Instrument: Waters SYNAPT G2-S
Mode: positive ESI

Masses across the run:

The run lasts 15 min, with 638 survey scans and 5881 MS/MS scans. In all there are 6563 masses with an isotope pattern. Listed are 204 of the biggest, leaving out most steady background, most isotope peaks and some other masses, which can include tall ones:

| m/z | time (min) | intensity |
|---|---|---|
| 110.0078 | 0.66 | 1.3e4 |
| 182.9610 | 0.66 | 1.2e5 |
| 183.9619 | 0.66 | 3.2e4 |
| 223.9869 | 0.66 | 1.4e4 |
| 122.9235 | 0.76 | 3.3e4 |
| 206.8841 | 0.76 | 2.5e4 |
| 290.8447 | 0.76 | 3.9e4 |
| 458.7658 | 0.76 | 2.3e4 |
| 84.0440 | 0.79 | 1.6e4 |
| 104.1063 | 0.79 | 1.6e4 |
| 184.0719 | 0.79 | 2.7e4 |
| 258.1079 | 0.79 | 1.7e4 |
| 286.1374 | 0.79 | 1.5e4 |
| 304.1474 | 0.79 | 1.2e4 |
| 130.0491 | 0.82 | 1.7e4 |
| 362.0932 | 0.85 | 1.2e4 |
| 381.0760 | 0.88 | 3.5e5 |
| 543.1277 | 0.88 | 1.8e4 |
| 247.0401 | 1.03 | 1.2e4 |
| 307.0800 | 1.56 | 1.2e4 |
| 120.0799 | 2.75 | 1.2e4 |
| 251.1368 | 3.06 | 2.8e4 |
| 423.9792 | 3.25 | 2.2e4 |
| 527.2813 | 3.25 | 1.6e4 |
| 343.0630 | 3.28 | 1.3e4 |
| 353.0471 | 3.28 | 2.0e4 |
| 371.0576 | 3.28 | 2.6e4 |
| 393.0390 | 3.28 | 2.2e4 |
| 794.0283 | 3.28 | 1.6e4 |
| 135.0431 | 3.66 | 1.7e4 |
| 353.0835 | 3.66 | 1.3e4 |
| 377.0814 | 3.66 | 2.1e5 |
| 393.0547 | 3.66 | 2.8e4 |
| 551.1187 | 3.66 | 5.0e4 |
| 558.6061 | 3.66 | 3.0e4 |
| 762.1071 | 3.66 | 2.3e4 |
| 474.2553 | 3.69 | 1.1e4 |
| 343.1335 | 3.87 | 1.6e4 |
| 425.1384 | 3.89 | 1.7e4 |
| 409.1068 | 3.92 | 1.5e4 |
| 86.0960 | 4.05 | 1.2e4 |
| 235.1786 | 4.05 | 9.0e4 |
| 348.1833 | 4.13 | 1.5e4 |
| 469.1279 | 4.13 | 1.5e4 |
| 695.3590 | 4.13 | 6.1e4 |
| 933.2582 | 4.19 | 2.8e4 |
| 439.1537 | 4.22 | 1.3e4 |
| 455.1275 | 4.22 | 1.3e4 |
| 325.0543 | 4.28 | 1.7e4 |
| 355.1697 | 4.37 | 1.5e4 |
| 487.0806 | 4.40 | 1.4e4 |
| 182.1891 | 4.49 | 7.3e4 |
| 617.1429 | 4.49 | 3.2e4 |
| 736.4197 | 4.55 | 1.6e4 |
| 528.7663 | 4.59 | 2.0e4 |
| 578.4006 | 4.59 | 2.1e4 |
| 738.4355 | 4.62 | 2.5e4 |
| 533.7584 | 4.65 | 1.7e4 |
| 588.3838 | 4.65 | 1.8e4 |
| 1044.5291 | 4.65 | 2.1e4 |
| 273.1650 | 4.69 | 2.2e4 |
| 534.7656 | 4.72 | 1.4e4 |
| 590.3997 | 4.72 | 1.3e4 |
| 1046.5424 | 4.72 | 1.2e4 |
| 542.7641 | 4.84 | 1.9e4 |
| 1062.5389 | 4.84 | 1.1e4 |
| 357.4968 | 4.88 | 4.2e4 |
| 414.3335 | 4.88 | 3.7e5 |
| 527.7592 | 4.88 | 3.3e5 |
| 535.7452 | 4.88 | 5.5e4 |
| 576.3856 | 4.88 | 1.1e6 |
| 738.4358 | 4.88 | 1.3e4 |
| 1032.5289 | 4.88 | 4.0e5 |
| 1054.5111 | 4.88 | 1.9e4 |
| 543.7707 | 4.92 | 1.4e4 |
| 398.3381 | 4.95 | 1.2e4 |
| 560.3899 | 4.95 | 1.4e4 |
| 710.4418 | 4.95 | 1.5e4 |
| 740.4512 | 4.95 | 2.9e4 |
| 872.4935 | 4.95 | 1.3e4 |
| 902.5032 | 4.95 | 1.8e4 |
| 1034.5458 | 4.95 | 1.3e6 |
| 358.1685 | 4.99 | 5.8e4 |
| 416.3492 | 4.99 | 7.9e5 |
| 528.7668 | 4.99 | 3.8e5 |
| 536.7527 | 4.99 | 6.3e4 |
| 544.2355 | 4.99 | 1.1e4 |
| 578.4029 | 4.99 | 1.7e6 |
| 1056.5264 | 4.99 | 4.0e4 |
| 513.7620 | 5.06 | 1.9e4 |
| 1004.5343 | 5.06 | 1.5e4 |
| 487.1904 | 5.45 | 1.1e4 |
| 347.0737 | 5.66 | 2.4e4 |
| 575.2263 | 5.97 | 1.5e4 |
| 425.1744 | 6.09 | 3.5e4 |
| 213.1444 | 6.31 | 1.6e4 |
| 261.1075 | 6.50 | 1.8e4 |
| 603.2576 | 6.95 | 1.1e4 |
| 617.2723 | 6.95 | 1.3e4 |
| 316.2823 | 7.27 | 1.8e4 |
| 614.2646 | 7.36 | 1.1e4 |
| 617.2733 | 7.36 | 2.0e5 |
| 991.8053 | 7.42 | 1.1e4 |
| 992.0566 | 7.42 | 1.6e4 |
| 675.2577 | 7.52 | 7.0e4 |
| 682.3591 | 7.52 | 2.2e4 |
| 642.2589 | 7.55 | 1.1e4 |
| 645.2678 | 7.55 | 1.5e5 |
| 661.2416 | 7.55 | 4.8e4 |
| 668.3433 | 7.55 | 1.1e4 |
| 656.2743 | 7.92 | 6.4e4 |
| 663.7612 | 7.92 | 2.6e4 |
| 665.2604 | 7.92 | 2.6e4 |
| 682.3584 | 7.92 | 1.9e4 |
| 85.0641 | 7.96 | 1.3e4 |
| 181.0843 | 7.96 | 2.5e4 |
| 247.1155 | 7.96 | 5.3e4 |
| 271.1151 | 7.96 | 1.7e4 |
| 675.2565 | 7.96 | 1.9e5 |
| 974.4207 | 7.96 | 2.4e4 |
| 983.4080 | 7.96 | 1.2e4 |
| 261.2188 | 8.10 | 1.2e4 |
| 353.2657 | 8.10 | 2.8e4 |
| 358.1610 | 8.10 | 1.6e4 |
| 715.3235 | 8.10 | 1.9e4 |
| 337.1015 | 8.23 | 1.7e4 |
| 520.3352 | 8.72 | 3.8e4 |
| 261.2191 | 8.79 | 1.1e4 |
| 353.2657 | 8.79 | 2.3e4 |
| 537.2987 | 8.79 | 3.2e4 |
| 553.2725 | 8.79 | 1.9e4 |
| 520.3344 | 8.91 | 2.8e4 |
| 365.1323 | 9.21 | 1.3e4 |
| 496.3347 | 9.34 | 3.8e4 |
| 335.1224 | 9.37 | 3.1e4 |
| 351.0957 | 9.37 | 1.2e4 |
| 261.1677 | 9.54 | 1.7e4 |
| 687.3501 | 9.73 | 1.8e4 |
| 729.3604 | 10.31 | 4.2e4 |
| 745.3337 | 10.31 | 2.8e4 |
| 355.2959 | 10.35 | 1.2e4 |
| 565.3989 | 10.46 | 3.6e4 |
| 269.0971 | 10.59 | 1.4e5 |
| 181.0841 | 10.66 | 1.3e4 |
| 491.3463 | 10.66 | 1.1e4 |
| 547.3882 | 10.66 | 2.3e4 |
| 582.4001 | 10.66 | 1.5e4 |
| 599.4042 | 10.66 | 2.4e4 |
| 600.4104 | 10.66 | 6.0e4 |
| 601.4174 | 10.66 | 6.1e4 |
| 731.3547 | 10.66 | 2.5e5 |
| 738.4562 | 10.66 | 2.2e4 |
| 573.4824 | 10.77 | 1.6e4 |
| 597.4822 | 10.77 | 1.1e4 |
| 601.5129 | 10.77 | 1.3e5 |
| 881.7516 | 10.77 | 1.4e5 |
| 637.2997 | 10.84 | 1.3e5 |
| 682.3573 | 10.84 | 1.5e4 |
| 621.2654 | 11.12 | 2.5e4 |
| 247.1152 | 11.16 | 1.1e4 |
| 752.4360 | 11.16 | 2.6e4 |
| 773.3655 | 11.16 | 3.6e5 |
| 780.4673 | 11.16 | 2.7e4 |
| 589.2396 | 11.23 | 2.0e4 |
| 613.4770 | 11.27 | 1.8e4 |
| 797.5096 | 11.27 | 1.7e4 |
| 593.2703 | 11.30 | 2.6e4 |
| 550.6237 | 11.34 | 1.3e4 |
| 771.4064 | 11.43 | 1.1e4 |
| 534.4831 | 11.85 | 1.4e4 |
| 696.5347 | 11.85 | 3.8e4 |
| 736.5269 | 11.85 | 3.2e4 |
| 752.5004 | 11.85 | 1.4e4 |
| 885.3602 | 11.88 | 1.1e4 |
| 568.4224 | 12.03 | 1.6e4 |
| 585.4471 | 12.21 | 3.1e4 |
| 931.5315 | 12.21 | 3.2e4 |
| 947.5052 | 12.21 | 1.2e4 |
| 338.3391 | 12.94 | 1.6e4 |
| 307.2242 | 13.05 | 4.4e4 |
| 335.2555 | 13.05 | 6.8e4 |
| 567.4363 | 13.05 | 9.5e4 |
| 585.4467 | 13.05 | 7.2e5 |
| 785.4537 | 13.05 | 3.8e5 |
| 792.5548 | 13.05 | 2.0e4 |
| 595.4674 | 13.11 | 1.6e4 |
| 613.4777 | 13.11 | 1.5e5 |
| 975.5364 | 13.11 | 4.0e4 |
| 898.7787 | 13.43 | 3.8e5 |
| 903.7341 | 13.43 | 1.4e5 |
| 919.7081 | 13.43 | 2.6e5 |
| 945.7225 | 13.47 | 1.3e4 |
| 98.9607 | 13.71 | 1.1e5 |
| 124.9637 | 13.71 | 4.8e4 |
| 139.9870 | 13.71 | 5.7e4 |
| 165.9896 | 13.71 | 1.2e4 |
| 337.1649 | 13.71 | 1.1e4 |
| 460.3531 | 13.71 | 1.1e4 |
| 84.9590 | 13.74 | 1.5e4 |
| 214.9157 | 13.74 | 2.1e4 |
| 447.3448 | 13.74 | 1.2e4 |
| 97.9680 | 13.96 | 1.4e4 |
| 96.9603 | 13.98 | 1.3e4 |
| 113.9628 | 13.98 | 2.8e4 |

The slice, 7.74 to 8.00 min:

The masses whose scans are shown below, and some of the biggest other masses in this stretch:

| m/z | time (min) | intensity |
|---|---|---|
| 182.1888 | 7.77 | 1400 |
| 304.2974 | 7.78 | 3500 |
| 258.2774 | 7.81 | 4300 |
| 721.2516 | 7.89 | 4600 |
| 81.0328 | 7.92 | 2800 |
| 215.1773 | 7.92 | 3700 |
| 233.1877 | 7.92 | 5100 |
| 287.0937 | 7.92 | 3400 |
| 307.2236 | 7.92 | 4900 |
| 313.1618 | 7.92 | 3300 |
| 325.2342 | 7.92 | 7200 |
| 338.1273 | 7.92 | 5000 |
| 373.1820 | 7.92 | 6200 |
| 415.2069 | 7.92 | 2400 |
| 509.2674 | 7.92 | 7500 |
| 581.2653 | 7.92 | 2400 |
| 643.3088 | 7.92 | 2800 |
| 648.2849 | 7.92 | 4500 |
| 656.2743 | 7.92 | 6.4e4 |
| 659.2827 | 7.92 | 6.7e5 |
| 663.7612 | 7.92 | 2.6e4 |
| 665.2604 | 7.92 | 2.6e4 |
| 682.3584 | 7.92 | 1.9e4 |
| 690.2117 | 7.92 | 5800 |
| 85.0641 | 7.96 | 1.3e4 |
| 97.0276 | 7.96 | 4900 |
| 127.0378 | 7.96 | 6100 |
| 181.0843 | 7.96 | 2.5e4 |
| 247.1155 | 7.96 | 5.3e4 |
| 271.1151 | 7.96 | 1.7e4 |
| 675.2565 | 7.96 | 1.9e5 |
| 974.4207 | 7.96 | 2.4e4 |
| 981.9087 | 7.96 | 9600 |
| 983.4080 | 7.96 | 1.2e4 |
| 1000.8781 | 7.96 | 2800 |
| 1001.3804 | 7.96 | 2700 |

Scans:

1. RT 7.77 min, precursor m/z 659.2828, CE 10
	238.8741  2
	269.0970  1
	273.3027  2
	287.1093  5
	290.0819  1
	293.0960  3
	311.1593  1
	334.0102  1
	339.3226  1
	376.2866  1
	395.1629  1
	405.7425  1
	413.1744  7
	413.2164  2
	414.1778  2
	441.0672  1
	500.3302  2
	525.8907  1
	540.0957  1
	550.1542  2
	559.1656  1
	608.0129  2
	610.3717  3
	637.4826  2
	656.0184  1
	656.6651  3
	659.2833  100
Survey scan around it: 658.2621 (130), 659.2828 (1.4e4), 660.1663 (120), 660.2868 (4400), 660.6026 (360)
Ion formula probably C29H48NaO15+.

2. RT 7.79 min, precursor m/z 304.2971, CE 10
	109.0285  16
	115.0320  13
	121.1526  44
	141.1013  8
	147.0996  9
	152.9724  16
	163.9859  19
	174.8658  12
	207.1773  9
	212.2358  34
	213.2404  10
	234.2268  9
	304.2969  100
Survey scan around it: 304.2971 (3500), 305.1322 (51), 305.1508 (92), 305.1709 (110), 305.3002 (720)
Ion formula probably C21H38N+.

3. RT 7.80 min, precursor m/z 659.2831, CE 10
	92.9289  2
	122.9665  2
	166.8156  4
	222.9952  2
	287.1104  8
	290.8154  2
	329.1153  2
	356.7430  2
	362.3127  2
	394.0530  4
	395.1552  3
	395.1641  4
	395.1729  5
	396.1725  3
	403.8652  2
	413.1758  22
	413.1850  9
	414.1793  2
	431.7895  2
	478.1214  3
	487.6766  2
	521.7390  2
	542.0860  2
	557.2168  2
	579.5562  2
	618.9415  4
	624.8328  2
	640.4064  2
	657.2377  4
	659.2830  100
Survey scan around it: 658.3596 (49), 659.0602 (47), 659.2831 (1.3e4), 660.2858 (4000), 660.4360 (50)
Ion formula probably C29H48NaO15+.

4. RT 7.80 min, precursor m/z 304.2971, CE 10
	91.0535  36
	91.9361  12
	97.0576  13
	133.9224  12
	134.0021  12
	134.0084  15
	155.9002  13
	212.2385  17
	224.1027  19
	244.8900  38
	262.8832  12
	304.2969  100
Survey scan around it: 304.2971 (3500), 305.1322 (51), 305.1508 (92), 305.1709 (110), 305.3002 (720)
Ion formula probably C21H38N+.

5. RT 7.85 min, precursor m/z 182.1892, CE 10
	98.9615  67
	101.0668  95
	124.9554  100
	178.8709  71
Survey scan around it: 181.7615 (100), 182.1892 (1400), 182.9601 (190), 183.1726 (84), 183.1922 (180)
Ion formula probably C12H24N+. Some main peaks are unassigned, so the spectrum may be mixed.

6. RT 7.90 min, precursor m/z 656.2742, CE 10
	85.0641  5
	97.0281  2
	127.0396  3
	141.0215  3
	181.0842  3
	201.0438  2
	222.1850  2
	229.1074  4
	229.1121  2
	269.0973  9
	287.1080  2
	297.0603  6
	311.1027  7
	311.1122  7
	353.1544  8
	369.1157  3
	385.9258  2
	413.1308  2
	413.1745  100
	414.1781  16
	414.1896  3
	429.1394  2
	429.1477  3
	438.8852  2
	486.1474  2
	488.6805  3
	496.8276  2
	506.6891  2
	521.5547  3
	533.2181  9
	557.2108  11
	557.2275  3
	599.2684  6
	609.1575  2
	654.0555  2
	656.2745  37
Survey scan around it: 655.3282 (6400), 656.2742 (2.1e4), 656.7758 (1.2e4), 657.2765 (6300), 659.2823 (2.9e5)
Likely multiply charged ion. This ion alone may not settle the call. (p = 0.90)

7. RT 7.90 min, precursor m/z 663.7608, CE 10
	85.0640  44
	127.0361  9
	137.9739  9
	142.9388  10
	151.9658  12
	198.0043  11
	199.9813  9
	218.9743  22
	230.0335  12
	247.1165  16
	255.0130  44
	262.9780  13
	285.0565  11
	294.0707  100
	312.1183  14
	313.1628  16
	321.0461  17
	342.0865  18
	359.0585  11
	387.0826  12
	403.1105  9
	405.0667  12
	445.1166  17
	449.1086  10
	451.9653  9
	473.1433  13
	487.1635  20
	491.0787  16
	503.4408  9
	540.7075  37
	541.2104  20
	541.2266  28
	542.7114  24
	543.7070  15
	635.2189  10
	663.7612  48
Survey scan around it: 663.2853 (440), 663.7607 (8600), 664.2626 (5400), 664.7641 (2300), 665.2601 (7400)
Likely multiply charged ion. This ion alone may not settle the call. (p = 0.90)

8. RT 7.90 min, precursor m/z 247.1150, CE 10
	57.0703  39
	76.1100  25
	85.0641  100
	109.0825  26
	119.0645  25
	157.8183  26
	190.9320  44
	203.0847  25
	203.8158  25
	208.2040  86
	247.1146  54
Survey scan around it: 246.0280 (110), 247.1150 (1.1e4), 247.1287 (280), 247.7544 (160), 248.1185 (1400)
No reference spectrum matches. No formula scored well. Precursor loses C6H10O5 to 85.0641.

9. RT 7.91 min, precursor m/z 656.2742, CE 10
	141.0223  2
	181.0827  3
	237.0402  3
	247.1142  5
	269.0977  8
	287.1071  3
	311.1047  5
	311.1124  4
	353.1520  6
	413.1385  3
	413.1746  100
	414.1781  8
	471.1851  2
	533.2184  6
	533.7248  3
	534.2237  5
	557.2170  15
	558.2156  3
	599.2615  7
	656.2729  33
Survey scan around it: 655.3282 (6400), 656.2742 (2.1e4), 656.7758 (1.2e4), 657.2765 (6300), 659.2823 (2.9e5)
Likely multiply charged ion. This ion alone may not settle the call. (p = 0.90)

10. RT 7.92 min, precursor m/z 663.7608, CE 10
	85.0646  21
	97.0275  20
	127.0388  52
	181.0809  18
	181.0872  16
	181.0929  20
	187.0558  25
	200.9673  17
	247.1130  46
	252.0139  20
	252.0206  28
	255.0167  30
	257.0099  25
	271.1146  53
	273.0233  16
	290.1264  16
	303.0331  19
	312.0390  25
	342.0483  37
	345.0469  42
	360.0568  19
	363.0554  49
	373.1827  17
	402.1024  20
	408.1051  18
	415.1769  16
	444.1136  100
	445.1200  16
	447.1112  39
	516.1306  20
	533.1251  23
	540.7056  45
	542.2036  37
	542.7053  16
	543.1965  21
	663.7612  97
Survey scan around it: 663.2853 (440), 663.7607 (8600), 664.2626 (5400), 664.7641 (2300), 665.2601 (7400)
Likely multiply charged ion. This ion alone may not settle the call. (p = 0.90)

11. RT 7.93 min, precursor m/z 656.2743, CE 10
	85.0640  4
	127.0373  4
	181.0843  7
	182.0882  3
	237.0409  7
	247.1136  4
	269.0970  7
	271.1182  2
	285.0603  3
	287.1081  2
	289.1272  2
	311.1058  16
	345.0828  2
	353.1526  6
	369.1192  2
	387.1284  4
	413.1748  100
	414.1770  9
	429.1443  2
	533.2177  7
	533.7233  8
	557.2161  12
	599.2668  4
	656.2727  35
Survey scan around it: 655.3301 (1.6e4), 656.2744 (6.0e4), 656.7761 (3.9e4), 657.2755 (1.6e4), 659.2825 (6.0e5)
Likely multiply charged ion. This ion alone may not settle the call. (p = 0.90)

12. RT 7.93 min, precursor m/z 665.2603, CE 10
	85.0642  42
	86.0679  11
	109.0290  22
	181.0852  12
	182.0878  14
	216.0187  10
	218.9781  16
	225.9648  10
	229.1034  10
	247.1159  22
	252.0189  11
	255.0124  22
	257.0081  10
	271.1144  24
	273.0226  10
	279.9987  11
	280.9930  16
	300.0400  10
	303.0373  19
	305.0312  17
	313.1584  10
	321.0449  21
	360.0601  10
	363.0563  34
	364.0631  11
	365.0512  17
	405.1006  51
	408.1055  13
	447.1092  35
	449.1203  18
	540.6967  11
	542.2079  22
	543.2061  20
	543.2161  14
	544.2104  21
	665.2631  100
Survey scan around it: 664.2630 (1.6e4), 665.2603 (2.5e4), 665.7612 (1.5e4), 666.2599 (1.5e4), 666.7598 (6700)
Likely multiply charged ion. This ion alone may not settle the call. (p = 0.90)

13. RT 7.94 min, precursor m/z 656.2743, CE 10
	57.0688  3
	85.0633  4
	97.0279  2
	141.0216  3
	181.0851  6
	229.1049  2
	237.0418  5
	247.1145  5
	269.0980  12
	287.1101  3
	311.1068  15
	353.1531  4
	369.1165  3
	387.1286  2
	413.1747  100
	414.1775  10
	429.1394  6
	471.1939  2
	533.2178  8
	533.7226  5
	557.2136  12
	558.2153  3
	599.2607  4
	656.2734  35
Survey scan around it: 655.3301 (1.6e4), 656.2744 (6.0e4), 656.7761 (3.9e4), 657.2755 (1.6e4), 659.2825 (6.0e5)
Likely multiply charged ion. This ion alone may not settle the call. (p = 0.90)

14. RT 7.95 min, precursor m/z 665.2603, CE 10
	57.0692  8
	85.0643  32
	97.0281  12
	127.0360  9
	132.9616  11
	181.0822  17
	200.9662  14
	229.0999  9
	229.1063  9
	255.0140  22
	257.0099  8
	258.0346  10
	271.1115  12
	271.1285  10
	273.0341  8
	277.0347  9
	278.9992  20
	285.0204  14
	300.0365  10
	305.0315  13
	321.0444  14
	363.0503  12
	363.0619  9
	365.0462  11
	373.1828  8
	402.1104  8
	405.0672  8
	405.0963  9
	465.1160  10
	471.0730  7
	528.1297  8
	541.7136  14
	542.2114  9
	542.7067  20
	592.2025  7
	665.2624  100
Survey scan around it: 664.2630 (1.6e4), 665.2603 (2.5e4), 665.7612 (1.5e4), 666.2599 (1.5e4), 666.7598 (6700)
Likely multiply charged ion. This ion alone may not settle the call. (p = 0.90)

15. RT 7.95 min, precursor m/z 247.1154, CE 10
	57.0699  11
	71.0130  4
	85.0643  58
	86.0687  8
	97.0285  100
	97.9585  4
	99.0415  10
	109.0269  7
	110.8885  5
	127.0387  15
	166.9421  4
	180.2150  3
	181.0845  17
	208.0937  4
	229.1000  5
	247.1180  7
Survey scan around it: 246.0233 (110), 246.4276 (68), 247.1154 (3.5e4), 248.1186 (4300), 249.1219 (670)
Composition C11H19O6+; not identified further. (p = 0.99).
Peaks: 57.0699: C4H9+ | 85.0643: C5H9O+ | 97.0285: C5H5O2+ | 127.0387: C6H7O3+ | 181.0845: C10H13O3+ | 247.1180: C11H19O6+ (precursor)

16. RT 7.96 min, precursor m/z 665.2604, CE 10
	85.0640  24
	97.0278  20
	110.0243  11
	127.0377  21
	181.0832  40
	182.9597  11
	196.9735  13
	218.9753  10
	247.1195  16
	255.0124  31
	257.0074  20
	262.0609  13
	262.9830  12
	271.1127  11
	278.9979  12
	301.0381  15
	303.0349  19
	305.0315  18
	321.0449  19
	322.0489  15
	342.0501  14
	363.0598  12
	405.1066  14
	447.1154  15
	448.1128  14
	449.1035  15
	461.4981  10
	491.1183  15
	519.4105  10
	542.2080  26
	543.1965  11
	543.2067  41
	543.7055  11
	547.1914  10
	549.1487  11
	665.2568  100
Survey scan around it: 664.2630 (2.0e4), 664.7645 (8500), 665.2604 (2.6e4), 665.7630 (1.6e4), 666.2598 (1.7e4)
Likely multiply charged ion. This ion alone may not settle the call. (p = 0.90) The spectrum may be mixed.

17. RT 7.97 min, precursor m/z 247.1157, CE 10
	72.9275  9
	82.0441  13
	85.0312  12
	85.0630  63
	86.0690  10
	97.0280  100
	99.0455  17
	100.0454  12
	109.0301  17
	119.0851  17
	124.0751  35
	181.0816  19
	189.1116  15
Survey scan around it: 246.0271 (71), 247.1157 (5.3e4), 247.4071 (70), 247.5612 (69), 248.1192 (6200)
Ion formula probably C11H19O6+. Some main peaks are unassigned, so the spectrum may be mixed.

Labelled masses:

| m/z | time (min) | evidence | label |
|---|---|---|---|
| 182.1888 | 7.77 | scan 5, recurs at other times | tentatively C12H24N+ (the spectrum may be mixed) (perhaps background, or a peak's tail) |
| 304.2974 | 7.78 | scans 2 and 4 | tentatively C21H38N+ |
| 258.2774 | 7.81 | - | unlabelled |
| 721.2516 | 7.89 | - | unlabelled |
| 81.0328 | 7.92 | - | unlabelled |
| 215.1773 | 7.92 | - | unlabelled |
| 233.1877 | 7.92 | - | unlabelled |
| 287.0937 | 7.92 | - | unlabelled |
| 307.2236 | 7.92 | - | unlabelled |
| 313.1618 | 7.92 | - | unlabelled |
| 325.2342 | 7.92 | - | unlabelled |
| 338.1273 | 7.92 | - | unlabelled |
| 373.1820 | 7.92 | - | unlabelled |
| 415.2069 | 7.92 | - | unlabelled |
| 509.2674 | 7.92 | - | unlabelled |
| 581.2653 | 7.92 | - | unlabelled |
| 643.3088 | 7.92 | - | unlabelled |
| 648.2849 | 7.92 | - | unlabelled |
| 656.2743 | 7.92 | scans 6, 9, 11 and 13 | probably a multiply charged ion |
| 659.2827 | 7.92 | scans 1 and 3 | tentatively C29H48NaO15+ |
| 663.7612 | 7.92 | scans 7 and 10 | probably a multiply charged ion |
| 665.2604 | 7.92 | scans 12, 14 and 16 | probably a multiply charged ion |
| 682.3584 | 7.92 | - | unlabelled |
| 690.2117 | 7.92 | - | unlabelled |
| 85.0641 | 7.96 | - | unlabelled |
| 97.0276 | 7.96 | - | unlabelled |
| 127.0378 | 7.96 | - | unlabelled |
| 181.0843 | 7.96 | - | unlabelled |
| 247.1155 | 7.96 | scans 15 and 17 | C11H19O6+ |
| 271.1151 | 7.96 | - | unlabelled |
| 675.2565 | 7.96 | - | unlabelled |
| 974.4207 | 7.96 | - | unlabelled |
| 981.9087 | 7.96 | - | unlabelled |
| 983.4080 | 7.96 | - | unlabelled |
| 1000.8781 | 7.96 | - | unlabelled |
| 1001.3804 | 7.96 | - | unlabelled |